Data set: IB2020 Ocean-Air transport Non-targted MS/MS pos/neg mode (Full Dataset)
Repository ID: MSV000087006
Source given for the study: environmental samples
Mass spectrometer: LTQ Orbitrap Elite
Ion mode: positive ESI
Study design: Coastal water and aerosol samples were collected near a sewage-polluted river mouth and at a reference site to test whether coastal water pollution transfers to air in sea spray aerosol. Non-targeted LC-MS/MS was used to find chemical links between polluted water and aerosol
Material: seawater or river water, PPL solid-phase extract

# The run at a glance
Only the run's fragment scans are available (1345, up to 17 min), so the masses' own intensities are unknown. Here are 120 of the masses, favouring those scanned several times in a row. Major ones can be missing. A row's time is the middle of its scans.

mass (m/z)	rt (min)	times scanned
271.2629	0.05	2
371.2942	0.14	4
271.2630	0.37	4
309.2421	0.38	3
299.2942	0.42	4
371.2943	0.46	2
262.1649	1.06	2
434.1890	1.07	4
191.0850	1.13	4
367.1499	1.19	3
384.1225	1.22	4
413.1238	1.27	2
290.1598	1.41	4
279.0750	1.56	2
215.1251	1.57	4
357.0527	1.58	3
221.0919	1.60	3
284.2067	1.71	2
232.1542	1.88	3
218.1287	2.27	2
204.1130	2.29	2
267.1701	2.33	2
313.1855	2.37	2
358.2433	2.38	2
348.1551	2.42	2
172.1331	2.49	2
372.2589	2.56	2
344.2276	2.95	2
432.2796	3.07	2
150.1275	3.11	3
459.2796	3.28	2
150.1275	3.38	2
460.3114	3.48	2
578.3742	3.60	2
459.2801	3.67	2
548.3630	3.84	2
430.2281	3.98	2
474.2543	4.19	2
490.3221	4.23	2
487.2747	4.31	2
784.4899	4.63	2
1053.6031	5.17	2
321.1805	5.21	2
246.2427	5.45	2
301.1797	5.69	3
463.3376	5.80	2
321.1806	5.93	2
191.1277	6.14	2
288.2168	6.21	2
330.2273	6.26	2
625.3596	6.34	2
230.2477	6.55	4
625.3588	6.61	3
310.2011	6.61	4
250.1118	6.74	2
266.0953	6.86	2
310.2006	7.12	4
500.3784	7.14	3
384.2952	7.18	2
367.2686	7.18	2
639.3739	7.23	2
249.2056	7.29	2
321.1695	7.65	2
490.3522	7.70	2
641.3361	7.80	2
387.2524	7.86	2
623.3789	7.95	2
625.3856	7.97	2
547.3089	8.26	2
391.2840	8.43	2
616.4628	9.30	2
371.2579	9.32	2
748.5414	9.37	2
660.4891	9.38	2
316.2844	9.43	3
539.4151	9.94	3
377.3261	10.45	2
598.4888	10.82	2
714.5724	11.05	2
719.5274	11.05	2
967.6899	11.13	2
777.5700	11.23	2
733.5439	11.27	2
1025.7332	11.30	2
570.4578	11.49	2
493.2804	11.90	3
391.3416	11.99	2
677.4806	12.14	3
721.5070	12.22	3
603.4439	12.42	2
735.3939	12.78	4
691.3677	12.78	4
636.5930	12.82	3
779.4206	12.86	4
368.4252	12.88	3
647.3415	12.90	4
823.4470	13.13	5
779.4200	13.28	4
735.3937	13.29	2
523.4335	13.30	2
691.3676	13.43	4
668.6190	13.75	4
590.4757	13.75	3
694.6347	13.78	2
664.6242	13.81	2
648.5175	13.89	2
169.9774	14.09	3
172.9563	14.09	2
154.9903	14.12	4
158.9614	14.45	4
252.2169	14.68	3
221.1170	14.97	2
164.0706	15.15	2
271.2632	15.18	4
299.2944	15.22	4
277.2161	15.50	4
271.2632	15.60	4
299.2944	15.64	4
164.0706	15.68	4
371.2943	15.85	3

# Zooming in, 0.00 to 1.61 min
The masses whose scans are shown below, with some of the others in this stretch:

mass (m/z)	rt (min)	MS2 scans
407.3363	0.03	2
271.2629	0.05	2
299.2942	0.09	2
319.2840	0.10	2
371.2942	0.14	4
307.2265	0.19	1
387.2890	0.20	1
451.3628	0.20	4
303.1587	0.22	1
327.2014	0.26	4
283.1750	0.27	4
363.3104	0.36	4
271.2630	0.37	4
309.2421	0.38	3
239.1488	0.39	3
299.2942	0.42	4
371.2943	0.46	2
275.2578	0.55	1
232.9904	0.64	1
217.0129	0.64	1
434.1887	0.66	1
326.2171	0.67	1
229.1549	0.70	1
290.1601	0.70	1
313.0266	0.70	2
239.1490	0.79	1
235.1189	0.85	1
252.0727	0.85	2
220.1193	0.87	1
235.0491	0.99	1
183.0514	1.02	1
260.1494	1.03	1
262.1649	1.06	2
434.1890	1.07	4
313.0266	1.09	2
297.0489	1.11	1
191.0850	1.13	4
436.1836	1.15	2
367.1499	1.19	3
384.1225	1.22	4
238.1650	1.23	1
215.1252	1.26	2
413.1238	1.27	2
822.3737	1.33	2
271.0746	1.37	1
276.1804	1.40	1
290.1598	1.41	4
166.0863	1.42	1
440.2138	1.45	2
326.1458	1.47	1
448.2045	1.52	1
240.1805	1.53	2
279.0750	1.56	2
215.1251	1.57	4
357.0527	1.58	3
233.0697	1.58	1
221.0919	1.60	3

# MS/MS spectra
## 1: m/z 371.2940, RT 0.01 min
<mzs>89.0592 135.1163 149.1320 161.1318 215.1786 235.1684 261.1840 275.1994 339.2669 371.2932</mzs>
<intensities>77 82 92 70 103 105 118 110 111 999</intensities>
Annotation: [M+H-2H2O]+ of C25H42O4; probably Methyl Deoxycholate, COC(=O)CCC(C)C1CCC2C3CCC4CC(O)CCC4(C)C3CC(O)C12C or a near isomer. Likely class: Steroids and steroid derivatives.
Peaks: 371.2932 = precursor; 339.2669 = C24H35O+ (loss of CH4O); 275.1994 = C18H27O2+ (loss of C7H12); 261.1840 = C17H25O2+; 235.1684 = C15H23O2+; 215.1786 = C16H23+; 161.1318 = C12H17+; 149.1320 = C11H17+; 135.1163 = C10H15+
Possible structures for C25H42O4 [M+H-2H2O]+ (probability): Methyl Deoxycholate, COC(=O)CCC(C)C1CCC2C3CCC4CC(O)CCC4(C)C3CC(O)C12C, p=23%; other, p=77%

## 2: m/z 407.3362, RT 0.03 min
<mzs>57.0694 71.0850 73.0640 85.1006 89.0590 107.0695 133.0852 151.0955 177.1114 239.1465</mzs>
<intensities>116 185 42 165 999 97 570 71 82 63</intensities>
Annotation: Level 2: Laureth-5 | C22H46O6 | [M+H]+ | CCCCCCCCCCCCOCCOCCOCCOCCOCCO The spectrum does not place double bonds or branches.
Peaks: 151.0955 = C6H15O4+; 85.1006 = C6H13+; 73.0640 = C4H9O+; 71.0850 = C5H11+; 57.0694 = C4H9+

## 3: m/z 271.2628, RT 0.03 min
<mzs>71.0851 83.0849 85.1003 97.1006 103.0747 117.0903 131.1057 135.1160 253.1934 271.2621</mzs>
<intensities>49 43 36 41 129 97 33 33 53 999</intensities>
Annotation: C17H35O2+; most likely C17H34O2 as [M+H]+. No structure assigned. Likely class: Fatty Acyls.
Peaks: 271.2621 = precursor; 135.1160 = C10H15+; 131.1057 = C7H15O2+; 117.0903 = C6H13O2+; 103.0747 = C5H11O2+; 97.1006 = C7H13+; 85.1003 = C6H13+; 83.0849 = C6H11+; 71.0851 = C5H11+
Possible structures for C17H34O2 [M+H]+ (probability): Methyl hexadecanoate, CCCCCCCCCCCCCCCC(=O)OC, p=13%; other, p=87%

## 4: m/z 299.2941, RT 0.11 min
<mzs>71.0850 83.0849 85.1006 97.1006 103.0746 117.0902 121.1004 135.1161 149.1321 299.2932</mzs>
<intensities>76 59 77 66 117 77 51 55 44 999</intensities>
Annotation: C19H39O2+; most likely C19H38O2 as [M+H]+. No structure assigned.
Peaks: 299.2932 = precursor; 149.1321 = C11H17+; 135.1161 = C10H15+; 121.1004 = C9H13+; 117.0902 = C6H13O2+; 103.0746 = C5H11O2+; 97.1006 = C7H13+; 85.1006 = C6H13+; 83.0849 = C6H11+; 71.0850 = C5H11+
Possible structures for C19H38O2 [M+H]+ (probability): Methyl stearate, CCCCCCCCCCCCCCCCCC(=O)OC, p=20%; other, p=80%

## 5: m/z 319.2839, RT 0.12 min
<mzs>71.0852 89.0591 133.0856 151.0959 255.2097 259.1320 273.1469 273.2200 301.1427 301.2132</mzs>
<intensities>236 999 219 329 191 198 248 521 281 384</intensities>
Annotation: [M+H]+ of C18H38O4; probably Triethylene Glycol Monododecyl Ether, CCCCCCCCCCCCOCCOCCOCCO or a near isomer.

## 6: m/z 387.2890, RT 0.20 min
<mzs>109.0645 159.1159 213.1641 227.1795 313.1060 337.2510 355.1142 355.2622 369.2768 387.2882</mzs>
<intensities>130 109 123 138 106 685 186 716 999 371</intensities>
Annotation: C25H39O3+; most likely C25H42O5 as [M+H-2H2O]+. No structure assigned. Likely class: Steroids and steroid derivatives.
Peaks: 387.2882 = precursor; 369.2768 = C25H37O2+ (loss of H2O); 355.2622 = C24H35O2+ (loss of CH4O); 337.2510 = C24H33O+; 159.1159 = C12H15+; 109.0645 = C7H9O+

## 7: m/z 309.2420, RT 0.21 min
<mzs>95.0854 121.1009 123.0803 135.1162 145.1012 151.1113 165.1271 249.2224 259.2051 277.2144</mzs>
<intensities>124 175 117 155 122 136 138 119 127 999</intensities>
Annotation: C19H33O3+; most likely C19H32O3 as [M+H]+. No structure assigned. Likely class: Fatty Acyls.
Peaks: 277.2144 = C18H29O2+ (loss of CH4O); 259.2051 = C18H27O+; 165.1271 = C11H17O+; 151.1113 = C10H15O+; 145.1012 = C11H13+; 135.1162 = C10H15+; 123.0803 = C8H11O+; 121.1009 = C9H13+; 95.0854 = C7H11+

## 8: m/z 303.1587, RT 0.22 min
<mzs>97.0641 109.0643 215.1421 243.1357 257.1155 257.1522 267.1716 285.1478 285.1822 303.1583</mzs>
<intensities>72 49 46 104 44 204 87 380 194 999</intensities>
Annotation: The ion is C18H23O4+.
Peaks: 303.1583 = precursor; 285.1478 = C18H21O3+ (loss of H2O); 257.1522 = C17H21O2+ (loss of CH2O2); 257.1155 = C16H17O3+ (loss of C2H6O); 215.1421 = C15H19O+ (loss of C3H4O3); 109.0643 = C7H9O+; 97.0641 = C6H9O+

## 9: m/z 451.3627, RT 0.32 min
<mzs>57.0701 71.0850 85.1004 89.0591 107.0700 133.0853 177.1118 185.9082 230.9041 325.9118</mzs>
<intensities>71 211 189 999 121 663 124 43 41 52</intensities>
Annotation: C24H51O7+; most likely C24H50O7 as [M+H]+. No structure assigned.
Peaks: 107.0700 = C4H11O3+; 85.1004 = C6H13+; 71.0850 = C5H11+; 57.0701 = C4H9+

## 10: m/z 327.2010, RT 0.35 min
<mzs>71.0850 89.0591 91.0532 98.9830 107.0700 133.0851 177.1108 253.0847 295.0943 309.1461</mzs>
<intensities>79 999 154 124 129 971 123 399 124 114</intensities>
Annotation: [M+H]+ of C14H30O8; probably heptaethylene glycol, OCCOCCOCCOCCOCCOCCOCCO or a near isomer.
Peaks: 177.1108 = C8H17O4+; 133.0851 = C6H13O3+; 107.0700 = C4H11O3+; 91.0532 = C7H7+; 89.0591 = C4H9O2+; 71.0850 = C5H11+
Possible structures for C14H30O8 [M+H]+ (probability): heptaethylene glycol, OCCOCCOCCOCCOCCOCCOCCO, p=43%; other, p=57%

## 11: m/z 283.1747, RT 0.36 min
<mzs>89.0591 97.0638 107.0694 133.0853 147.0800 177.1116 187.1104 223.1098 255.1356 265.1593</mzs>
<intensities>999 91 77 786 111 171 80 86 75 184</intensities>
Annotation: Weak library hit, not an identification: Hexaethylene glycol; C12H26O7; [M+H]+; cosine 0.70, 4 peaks. Tentative formulas, best first: C12H27O7+ 0.60. If right, neutral C12H26O7, [M+H]+. Under C12H27O7+: assigned product ions: 177.1116 C8H17O4+, 147.0800 C10H11O+, 133.0853 C6H13O3+, 107.0694 C4H11O3+, 97.0638 C6H9O+, 89.0591 C4H9O2+.

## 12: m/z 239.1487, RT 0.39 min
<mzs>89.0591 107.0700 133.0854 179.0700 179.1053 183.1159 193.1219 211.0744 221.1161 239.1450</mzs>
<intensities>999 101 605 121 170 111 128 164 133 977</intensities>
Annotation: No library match. Tentative formulas, best first: C10H23O6+ 0.55. If right, neutral C10H22O6, [M+H]+. Under C10H23O6+: peaks explained: 133.0854 C6H13O3+, 107.0700 C4H11O3+, 89.0591 C4H9O2+.

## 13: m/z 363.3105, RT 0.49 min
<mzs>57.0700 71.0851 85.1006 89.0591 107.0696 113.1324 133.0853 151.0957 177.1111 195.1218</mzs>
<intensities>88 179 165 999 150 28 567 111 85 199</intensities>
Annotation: [M+H]+ of C20H42O5: 3,6,9,12-Tetraoxatetracosan-1-ol, CCCCCCCCCCCCOCCOCCOCCOCCO, or an isomer much like it. Likely class: Organooxygen compounds.
Peaks: 195.1218 = C8H19O5+; 151.0957 = C6H15O4+; 107.0696 = C4H11O3+; 85.1006 = C6H13+; 71.0851 = C5H11+; 57.0700 = C4H9+
Possible structures for C20H42O5 [M+H]+ (probability): 3,6,9,12-Tetraoxatetracosan-1-ol, CCCCCCCCCCCCOCCOCCOCCOCCO, p=43%; other, p=57%

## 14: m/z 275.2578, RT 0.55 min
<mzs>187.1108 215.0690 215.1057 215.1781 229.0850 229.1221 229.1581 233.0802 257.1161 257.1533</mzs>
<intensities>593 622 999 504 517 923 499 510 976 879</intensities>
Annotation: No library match. Formula: undetermined.

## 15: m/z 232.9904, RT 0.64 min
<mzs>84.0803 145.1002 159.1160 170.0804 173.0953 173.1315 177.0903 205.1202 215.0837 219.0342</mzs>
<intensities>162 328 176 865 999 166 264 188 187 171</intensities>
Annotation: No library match. Formula: undetermined.

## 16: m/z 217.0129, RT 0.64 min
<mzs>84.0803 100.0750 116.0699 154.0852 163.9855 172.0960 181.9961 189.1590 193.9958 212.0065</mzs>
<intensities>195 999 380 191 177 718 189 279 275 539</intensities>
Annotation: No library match. Formula: undetermined.

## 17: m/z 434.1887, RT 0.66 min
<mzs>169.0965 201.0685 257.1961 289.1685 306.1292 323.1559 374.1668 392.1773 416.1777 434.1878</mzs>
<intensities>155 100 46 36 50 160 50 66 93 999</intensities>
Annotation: C17H32N5O4S2+; most likely C17H31N5O4S2 as [M+H]+. No structure assigned. A better scan would help confirm this.
Peaks: 434.1878 = precursor; 416.1777 = C17H30N5O3S2+ (loss of H2O); 392.1773 = C15H30N5O3S2+ (loss of C2H2O); 374.1668 = C15H28N5O2S2+ (loss of C2H4O2); 323.1559 = C12H27N4O2S2+; 306.1292 = C12H24N3O2S2+; 289.1685 = C12H25N4O2S+; 257.1961 = C12H25N4O2+; 169.0965 = C8H13N2O2+

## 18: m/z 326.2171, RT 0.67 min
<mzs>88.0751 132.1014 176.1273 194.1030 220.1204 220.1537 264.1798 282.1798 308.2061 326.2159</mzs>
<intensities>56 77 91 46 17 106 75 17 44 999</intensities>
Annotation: The ion is C14H32NO7+.
Peaks: 326.2159 = precursor; 308.2061 = C14H30NO6+ (loss of H2O); 264.1798 = C12H26NO5+ (loss of C2H6O2); 220.1537 = C10H22NO4+; 176.1273 = C8H18NO3+; 132.1014 = C6H14NO2+; 88.0751 = C4H10NO+

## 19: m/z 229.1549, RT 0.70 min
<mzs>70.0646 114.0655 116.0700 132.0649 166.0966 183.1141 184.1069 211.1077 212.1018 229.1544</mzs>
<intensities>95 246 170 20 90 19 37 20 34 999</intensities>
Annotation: Tentative composition C11H21N2O3+. This spectrum alone may not be enough to confirm it.

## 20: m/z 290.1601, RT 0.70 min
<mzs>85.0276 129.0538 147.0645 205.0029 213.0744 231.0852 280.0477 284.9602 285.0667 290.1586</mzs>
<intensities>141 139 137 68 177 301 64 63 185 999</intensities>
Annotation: acylcarnitine; CAR 6:1;O2; C13H23NO6; [M+H]+.
Peaks: 290.1586 = precursor; 231.0852 = C10H15O6+ (loss of C3H9N); 213.0744 = C10H13O5+; 147.0645 = C6H11O4+; 129.0538 = C6H9O3+; 85.0276 = C4H5O2+

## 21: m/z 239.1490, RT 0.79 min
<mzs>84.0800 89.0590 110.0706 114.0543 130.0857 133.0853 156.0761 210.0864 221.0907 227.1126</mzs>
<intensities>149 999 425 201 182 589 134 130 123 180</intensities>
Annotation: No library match. Formula: undetermined. Fragments with one fitting formula: 156.0761 C6H10N3O2+, 133.0853 C6H13O3+, 130.0857 C6H12NO2+, 114.0543 C5H8NO2+, 110.0706 C5H8N3+, 89.0590 C4H9O2+, 84.0800 C5H10N+. Commonly read as 133.0853 (polyethylene glycol unit), 110.0706 (histidine immonium), 89.0590 (polyethylene glycol unit), though other structures fit.

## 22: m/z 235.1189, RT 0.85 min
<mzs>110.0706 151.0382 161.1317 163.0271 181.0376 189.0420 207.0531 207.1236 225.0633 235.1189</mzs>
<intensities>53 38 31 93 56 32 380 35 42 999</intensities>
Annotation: Tentative composition C11H15N4O2+. This spectrum alone may not be enough to confirm it.

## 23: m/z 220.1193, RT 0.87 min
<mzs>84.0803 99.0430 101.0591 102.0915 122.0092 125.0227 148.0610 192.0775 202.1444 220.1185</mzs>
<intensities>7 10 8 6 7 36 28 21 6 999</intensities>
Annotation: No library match. Formula: undetermined. Fragments with one fitting formula: 148.0610 C6H6N5+, 101.0591 C5H9O2+, 84.0803 C5H10N+. Commonly read as 84.0803 (lysine or pipecolate immonium), though other structures fit.

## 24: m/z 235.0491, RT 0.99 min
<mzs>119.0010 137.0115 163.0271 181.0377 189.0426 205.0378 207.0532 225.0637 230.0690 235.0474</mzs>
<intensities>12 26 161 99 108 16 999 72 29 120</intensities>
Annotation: Reads as metal adduct ion.

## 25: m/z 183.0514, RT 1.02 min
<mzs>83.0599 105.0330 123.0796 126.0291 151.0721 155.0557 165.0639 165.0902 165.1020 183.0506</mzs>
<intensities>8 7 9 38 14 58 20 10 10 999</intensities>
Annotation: C6H7N4O3+; most likely C6H6N4O3 as [M+H]+. No structure assigned.
Peaks: 183.0506 = precursor; 155.0557 = C5H7N4O2+ (loss of CO); 126.0291 = C4H4N3O2+ (loss of C2H3NO); 83.0599 = C4H7N2+ (loss of C2N2O3)
Possible structures for C6H6N4O3 [M+H]+ (probability): 1-methyluric acid, Cn1c(=O)[nH]c2[nH]c(=O)[nH]c2c1=O, p=21%; other, p=79%

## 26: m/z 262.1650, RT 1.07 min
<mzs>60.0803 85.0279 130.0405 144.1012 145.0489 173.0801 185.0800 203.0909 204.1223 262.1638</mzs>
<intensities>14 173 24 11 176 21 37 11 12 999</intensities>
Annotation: Lipid: CAR 5:0;O (C12H23NO5, [M+H]+).
Peaks: 262.1638 = precursor; 204.1223 = C9H18NO4+ (loss of C3H6O); 203.0909 = C9H15O5+ (loss of C3H9N); 185.0800 = C9H13O4+; 173.0801 = C8H13O4+ (loss of C4H11NO); 145.0489 = C6H9O4+; 144.1012 = C7H14NO2+; 130.0405 = C9H6O+•; 85.0279 = C4H5O2+; 60.0803 = C3H10N+

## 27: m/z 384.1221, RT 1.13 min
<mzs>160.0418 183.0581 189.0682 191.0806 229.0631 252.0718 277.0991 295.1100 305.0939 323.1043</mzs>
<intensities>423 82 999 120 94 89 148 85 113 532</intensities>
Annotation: Tentatively amoxicilloic acid, CC1(C)SC(C(NC(=O)C(N)c2ccc(O)cc2)C(=O)O)NC1C(=O)O or a related isomer (C16H21N3O6S, [M+H]+).
Peaks: 323.1043 = C15H19N2O4S+ (loss of CH3NO2); 305.0939 = C15H17N2O3S+ (loss of CH5NO3); 295.1100 = C14H19N2O3S+ (loss of C2H3NO3); 277.0991 = C14H17N2O2S+; 229.0631 = C9H13N2O3S+; 191.0806 = C10H11N2O2+; 183.0581 = C8H11N2OS+; 160.0418 = C6H10NO2S+

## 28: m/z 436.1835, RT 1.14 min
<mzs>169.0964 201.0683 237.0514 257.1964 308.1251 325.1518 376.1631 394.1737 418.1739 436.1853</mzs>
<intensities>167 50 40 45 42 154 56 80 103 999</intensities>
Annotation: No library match. Formula: undetermined. Fragments with one fitting formula: 169.0964 C8H13N2O2+.

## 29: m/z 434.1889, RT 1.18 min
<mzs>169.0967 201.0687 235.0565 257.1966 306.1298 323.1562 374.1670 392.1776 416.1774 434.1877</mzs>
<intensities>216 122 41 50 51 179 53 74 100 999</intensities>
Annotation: C17H32N5O4S2+; most likely C17H31N5O4S2 as [M+H]+. No structure assigned. A better scan would help confirm this.
Peaks: 434.1877 = precursor; 416.1774 = C17H30N5O3S2+ (loss of H2O); 374.1670 = C15H28N5O2S2+ (loss of C2H4O2); 323.1562 = C12H27N4O2S2+; 306.1298 = C12H24N3O2S2+; 257.1966 = C12H25N4O2+; 169.0967 = C8H13N2O2+

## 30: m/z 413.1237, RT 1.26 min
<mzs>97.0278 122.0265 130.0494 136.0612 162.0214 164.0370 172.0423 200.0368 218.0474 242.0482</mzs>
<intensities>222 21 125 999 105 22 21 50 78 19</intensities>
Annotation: C15H21N6O6S+; most likely C15H20N6O6S as [M+H]+. No structure assigned. Likely class: 5'-deoxyribonucleosides.
Peaks: 218.0474 = C8H12NO4S+; 200.0368 = C8H10NO3S+; 162.0214 = C5H8NO3S+; 136.0612 = C5H6N5+; 130.0494 = C5H8NO3+; 97.0278 = C5H5O2+
Possible structures for C15H20N6O6S [M+H]+ (probability): CC(=O)NC(CSCC1OC(n2cnc3c(N)ncnc32)C(O)C1O)C(=O)O (in silico), p=22%; other, p=78%

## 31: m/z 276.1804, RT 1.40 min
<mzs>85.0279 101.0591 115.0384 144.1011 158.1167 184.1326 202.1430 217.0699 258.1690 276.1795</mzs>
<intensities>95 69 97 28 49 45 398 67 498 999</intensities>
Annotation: C13H26NO5+; most likely C13H25NO5 as [M+H]+. No structure assigned.
Peaks: 276.1795 = precursor; 258.1690 = C13H24NO4+ (loss of H2O); 202.1430 = C10H20NO3+ (loss of C3H6O2); 184.1326 = C10H18NO2+ (loss of C3H8O3); 158.1167 = C8H16NO2+; 144.1011 = C7H14NO2+; 115.0384 = C5H7O3+; 101.0591 = C5H9O2+; 85.0279 = C4H5O2+

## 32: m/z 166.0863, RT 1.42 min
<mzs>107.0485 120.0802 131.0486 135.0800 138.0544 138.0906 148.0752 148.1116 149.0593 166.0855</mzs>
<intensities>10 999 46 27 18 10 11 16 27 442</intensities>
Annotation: [M+H]+ of C9H11NO2: Phenylalanine, NC(Cc1ccccc1)C(=O)O.
Peaks: 166.0855 = precursor; 131.0486 = C9H7O+ (loss of H2O + NH3); 120.0802 = C8H10N+ phenylalanine immonium
Possible structures for C9H11NO2 [M+H]+ (probability): Phenylalanine, NC(Cc1ccccc1)C(=O)O, p=93%; other, p=7%

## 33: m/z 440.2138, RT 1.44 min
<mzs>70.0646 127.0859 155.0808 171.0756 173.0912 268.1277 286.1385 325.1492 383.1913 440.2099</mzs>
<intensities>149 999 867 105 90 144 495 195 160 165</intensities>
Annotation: [M+H]+ of C19H29N5O7; probably NCC(=O)N1CCCC1C(=O)N1CC(O)CC1C(=O)NCC(=O)N1CCCC1C(=O)O or a near isomer.
Peaks: 440.2099 = precursor; 383.1913 = C17H27N4O6+ (loss of C2H3NO); 325.1492 = C14H21N4O5+; 286.1385 = C12H20N3O5+; 268.1277 = C12H18N3O4+; 173.0912 = C7H13N2O3+; 171.0756 = C7H11N2O3+; 155.0808 = C7H11N2O2+; 127.0859 = C6H11N2O+; 70.0646 = C4H8N+

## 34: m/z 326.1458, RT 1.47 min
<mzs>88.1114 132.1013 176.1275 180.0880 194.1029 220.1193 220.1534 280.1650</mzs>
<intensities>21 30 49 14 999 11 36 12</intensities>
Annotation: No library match. Formula: undetermined. Mass differences fit C5H8O4 to 194.1029.

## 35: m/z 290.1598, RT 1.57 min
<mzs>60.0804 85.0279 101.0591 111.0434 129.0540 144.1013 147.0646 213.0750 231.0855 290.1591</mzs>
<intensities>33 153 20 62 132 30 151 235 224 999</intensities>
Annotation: Level 3: CAR 6:1;O2 | C13H23NO6 | [M+H]+.
Peaks: 290.1591 = precursor; 231.0855 = C10H15O6+ (loss of C3H9N); 213.0750 = C10H13O5+; 147.0646 = C6H11O4+; 144.1013 = C7H14NO2+; 129.0540 = C6H9O3+; 111.0434 = C6H7O2+; 101.0591 = C5H9O2+; 85.0279 = C4H5O2+; 60.0804 = C3H10N+

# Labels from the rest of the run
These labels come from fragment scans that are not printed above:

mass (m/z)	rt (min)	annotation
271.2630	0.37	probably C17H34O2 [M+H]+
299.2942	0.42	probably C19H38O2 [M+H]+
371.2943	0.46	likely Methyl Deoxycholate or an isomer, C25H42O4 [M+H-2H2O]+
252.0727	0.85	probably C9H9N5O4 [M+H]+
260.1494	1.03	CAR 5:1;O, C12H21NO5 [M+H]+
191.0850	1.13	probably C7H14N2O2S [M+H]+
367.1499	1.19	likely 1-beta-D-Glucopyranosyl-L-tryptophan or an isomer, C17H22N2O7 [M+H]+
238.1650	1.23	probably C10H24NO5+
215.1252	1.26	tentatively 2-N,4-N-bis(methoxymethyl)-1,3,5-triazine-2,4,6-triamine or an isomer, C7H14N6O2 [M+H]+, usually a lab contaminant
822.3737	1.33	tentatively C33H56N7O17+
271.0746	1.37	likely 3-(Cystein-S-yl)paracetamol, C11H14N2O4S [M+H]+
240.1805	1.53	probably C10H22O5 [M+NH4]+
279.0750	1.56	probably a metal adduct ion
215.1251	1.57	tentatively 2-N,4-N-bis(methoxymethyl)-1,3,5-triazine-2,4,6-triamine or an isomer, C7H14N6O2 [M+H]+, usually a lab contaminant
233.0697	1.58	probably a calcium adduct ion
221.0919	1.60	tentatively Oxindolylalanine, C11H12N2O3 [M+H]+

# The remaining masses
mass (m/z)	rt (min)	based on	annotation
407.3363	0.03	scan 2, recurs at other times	putatively Laureth-5 or an isomer, C22H46O6 [M+H]+, usually a lab contaminant (perhaps background, or a peak's tail)
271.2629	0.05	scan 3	probably C17H34O2 [M+H]+
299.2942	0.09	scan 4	probably C19H38O2 [M+H]+
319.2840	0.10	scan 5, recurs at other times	likely Triethylene Glycol Monododecyl Ether or an isomer, C18H38O4 [M+H]+, usually a lab contaminant (perhaps background, or a peak's tail)
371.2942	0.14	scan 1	likely Methyl Deoxycholate or an isomer, C25H42O4 [M+H-2H2O]+
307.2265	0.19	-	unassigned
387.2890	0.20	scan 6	probably C25H42O5 [M+H-2H2O]+
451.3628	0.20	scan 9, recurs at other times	probably C24H50O7 [M+H]+ (perhaps background, or a peak's tail)
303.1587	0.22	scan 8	C18H23O4+
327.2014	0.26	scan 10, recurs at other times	likely heptaethylene glycol or an isomer, C14H30O8 [M+H]+, usually a lab contaminant (perhaps background, or a peak's tail)
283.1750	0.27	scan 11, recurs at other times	unassigned (perhaps background, or a peak's tail)
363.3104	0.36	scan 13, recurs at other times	3,6,9,12-Tetraoxatetracosan-1-ol or an isomer, C20H42O5 [M+H]+, usually a lab contaminant (perhaps background, or a peak's tail)
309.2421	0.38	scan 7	probably C19H32O3 [M+H]+
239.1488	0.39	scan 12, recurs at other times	unassigned (perhaps background, or a peak's tail)
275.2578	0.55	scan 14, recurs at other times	unassigned (perhaps background, or a peak's tail)
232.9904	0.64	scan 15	unassigned
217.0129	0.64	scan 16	unassigned
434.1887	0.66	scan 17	probably C17H31N5O4S2 [M+H]+
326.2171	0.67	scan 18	C14H32NO7+
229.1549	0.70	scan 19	tentatively C11H21N2O3+
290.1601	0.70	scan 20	CAR 6:1;O2, C13H23NO6 [M+H]+
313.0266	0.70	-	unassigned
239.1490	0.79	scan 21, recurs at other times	unassigned (perhaps background, or a peak's tail)
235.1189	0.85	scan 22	tentatively C11H15N4O2+
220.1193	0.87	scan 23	unassigned
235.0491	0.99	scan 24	probably a metal adduct ion
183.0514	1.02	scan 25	probably C6H6N4O3 [M+H]+
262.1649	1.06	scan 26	CAR 5:0;O, C12H23NO5 [M+H]+
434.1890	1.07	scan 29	probably C17H31N5O4S2 [M+H]+
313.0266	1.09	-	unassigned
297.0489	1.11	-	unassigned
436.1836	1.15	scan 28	unassigned
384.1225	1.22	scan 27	tentatively amoxicilloic acid or an isomer, C16H21N3O6S [M+H]+
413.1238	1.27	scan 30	probably C15H20N6O6S [M+H]+
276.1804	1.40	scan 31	probably C13H25NO5 [M+H]+
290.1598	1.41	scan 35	CAR 6:1;O2, C13H23NO6 [M+H]+
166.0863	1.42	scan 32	Phenylalanine, C9H11NO2 [M+H]+
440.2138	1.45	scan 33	likely NCC(=O)N1CCCC1C(=O)N1CC(O)CC1C(=O)NCC(=O)N1CCCC1C(=O)O or an isomer, C19H29N5O7 [M+H]+
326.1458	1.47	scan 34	unassigned
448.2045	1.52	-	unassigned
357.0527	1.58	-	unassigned